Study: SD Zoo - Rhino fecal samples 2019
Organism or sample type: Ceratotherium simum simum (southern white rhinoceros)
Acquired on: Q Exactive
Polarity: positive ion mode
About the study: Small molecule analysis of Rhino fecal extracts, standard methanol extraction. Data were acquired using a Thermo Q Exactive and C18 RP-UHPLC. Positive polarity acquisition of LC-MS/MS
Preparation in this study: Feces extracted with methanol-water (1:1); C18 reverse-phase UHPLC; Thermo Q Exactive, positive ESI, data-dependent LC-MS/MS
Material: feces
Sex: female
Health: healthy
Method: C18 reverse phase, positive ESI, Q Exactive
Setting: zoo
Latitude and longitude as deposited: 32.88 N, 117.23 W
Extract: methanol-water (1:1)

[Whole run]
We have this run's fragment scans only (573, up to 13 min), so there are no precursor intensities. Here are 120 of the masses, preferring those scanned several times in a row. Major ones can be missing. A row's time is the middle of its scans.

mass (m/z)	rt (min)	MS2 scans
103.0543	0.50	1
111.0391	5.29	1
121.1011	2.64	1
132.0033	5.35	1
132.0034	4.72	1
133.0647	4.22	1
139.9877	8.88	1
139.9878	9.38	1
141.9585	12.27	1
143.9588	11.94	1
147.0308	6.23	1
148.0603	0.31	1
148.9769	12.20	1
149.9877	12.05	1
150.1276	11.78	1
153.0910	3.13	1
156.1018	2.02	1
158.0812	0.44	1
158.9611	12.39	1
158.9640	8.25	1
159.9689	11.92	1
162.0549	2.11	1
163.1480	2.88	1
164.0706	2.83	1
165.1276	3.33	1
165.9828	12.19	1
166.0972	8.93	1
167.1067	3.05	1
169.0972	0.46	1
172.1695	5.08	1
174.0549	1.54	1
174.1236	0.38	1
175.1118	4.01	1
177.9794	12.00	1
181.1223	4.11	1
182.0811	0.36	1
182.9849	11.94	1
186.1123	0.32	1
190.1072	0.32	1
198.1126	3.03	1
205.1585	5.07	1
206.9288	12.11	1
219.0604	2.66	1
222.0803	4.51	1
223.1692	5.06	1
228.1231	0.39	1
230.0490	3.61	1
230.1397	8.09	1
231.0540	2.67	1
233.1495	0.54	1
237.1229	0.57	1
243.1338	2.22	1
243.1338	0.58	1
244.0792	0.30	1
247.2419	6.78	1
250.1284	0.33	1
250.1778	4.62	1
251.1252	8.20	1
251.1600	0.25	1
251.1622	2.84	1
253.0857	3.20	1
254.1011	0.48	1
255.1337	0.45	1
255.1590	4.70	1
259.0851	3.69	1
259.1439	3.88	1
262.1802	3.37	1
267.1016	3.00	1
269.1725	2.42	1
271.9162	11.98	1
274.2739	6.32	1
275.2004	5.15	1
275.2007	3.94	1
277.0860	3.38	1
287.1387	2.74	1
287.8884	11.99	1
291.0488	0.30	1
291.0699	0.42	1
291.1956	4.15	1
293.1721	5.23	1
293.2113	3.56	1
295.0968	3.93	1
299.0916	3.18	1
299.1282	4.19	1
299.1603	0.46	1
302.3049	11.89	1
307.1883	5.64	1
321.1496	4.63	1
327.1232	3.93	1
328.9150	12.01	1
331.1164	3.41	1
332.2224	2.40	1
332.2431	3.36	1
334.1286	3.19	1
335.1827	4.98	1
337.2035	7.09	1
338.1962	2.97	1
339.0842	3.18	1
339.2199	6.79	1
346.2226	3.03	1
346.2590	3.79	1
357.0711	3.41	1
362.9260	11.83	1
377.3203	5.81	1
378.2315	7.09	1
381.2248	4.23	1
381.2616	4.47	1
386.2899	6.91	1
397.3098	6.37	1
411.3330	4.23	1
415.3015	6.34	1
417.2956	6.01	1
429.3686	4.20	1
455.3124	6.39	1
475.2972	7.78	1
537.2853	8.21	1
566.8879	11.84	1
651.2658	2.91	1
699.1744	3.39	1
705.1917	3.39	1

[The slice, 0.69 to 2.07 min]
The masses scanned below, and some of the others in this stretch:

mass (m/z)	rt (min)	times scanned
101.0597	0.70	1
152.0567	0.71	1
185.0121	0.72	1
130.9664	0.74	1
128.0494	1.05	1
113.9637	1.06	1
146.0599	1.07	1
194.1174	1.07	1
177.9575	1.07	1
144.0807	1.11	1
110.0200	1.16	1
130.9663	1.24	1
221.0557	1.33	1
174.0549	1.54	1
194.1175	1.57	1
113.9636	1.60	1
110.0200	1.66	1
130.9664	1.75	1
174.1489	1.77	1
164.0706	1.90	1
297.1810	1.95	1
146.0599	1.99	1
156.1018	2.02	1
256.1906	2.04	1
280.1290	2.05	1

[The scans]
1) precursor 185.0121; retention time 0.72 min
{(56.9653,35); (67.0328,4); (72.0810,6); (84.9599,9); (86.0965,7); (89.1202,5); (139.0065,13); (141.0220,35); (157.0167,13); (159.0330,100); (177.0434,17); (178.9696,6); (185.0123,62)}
Reads as calcium adduct ion (CaC6H9O4+).

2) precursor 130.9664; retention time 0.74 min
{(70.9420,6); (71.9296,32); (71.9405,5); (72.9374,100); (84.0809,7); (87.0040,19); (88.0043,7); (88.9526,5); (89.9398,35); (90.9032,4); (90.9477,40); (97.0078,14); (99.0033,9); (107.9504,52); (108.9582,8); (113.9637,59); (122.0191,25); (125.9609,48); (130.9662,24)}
Likely inorganic or metal-containing ion.

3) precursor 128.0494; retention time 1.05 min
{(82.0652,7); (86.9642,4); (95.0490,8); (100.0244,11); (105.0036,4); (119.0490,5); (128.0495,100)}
Tentative composition C9H6N+. This ion alone may not settle the call.

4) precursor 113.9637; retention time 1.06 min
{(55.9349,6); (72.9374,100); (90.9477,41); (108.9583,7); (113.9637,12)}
Likely inorganic or metal-containing ion.

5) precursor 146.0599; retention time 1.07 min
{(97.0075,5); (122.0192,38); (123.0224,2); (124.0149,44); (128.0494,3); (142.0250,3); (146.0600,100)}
Composition C9H8NO+; not identified further.

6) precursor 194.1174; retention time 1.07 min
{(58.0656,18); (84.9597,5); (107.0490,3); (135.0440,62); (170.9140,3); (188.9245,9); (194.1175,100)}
Tentatively (4-carboxyphenyl)methyl-trimethylazanium, C[N+](C)(C)Cc1ccc(C(=O)O)cc1 (C11H16NO2, [M]+).
Fragment ions:
  194.1175: C11H16NO2+ (precursor)
  135.0440: C8H7O2+
  107.0490: C7H7O+
  58.0656: C3H8N+
Chance of each structure for C11H16NO2 [M]+:
  (4-carboxyphenyl)methyl-trimethylazanium, C[N+](C)(C)Cc1ccc(C(=O)O)cc1: 0.56
  (3-carboxyphenyl)methyl-trimethylazanium, C[N+](C)(C)Cc1cccc(C(=O)O)c1: 0.06
  none of these: 0.38

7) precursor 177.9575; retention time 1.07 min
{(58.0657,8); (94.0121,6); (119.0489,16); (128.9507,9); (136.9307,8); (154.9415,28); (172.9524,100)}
Likely inorganic or metal-containing ion.

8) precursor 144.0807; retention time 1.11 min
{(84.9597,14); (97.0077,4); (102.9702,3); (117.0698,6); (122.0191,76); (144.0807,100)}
Tentative composition C10H10N+. May be an in-source fragment.

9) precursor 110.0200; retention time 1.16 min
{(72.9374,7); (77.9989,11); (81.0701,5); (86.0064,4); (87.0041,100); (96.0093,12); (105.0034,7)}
Likely inorganic or metal-containing ion. A better scan would help confirm this.

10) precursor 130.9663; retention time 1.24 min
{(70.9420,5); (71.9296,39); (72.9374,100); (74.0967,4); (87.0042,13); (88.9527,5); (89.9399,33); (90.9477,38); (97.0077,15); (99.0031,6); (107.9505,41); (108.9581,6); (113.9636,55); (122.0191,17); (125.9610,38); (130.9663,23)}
Likely inorganic or metal-containing ion.

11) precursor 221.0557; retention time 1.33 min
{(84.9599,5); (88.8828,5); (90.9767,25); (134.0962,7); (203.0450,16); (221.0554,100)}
Tentative composition C10H9N2O4+. A better scan would help confirm this.

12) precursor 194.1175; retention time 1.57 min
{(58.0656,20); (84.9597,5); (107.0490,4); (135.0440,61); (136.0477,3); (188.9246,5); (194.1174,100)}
Tentatively (4-carboxyphenyl)methyl-trimethylazanium, C[N+](C)(C)Cc1ccc(C(=O)O)cc1 (C11H16NO2, [M]+).
Fragment ions:
  194.1174: C11H16NO2+ (precursor)
  135.0440: C8H7O2+
  107.0490: C7H7O+
  58.0656: C3H8N+
Chance of each structure for C11H16NO2 [M]+:
  (4-carboxyphenyl)methyl-trimethylazanium, C[N+](C)(C)Cc1ccc(C(=O)O)cc1: 0.57
  (3-carboxyphenyl)methyl-trimethylazanium, C[N+](C)(C)Cc1cccc(C(=O)O)c1: 0.06
  none of these: 0.37

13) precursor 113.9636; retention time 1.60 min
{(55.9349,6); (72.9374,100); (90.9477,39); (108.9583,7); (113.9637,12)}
Likely inorganic or metal-containing ion.

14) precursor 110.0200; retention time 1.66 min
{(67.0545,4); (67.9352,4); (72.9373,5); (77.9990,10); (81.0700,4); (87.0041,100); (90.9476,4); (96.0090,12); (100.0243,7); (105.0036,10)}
Likely inorganic or metal-containing ion.

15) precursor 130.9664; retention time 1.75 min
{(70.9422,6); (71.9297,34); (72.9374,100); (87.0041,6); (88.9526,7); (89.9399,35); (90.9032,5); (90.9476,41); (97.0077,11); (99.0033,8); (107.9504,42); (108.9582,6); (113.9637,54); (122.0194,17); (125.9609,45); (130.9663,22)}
Likely inorganic or metal-containing ion.

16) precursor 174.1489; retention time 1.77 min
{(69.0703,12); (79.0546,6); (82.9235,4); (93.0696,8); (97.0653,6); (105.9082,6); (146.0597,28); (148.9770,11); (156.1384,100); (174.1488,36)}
Tentatively 9-aminononanoic acid, NCCCCCCCCC(=O)O (C9H19NO2, [M+H]+).
Fragment ions:
  174.1488: C9H20NO2+ (precursor)
  156.1384: C9H18NO+
  97.0653: C6H9O+
  93.0696: C7H9+
  79.0546: C6H7+
  69.0703: C5H9+
Chance of each structure for C9H19NO2 [M+H]+:
  9-aminononanoic acid, NCCCCCCCCC(=O)O: 0.64
  none of these: 0.36

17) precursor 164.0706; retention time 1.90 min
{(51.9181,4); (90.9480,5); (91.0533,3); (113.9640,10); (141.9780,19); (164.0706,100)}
Tentative composition C9H10NO2+. A better scan would help confirm this.

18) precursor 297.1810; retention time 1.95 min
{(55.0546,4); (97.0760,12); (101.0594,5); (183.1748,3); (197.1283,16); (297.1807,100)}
Tentative composition C15H25N2O4+. A better scan would help confirm this.
Fragment ions:
  297.1807: C15H25N2O4+ (precursor)
  197.1283: C10H17N2O2+
  183.1748: C12H23O+
  101.0594: C5H9O2+
  97.0760: C5H9N2+
  55.0546: C4H7+

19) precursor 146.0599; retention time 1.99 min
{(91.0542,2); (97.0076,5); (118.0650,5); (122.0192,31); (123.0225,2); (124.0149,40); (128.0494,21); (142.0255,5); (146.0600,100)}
Composition C9H8NO+; not identified further.

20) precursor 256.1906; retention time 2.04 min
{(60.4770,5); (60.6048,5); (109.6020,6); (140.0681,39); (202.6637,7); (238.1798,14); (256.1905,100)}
Tentative composition C14H26NO3+.

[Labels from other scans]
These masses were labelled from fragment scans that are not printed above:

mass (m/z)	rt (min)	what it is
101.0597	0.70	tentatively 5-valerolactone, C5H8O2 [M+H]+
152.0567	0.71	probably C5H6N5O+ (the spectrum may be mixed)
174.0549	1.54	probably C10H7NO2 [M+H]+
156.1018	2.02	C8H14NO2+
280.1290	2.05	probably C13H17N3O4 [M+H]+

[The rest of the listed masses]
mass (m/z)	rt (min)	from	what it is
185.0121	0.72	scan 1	probably a calcium adduct ion
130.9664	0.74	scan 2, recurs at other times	probably an inorganic or metal-containing ion (perhaps background, or a peak's tail)
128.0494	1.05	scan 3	tentatively C9H6N+
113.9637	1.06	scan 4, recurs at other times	probably an inorganic or metal-containing ion (perhaps background, or a peak's tail)
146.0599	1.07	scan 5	probably C9H8NO+
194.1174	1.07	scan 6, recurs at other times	tentatively (4-carboxyphenyl)methyl-trimethylazanium, C11H16NO2 [M]+, usually a lab contaminant (perhaps background, or a peak's tail)
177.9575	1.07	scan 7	probably an inorganic or metal-containing ion
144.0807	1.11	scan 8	tentatively C10H10N+
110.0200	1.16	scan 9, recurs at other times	probably an inorganic or metal-containing ion (perhaps background, or a peak's tail)
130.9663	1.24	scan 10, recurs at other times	probably an inorganic or metal-containing ion (perhaps background, or a peak's tail)
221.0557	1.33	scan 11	tentatively C10H9N2O4+
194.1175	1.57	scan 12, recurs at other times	tentatively (4-carboxyphenyl)methyl-trimethylazanium, C11H16NO2 [M]+, usually a lab contaminant (perhaps background, or a peak's tail)
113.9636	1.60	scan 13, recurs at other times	probably an inorganic or metal-containing ion (perhaps background, or a peak's tail)
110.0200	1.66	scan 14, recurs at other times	probably an inorganic or metal-containing ion (perhaps background, or a peak's tail)
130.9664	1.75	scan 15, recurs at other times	probably an inorganic or metal-containing ion (perhaps background, or a peak's tail)
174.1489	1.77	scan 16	tentatively 9-aminononanoic acid, C9H19NO2 [M+H]+
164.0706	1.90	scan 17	tentatively C9H10NO2+
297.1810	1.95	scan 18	tentatively C15H25N2O4+
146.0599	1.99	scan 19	probably C9H8NO+
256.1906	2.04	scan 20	tentatively C14H26NO3+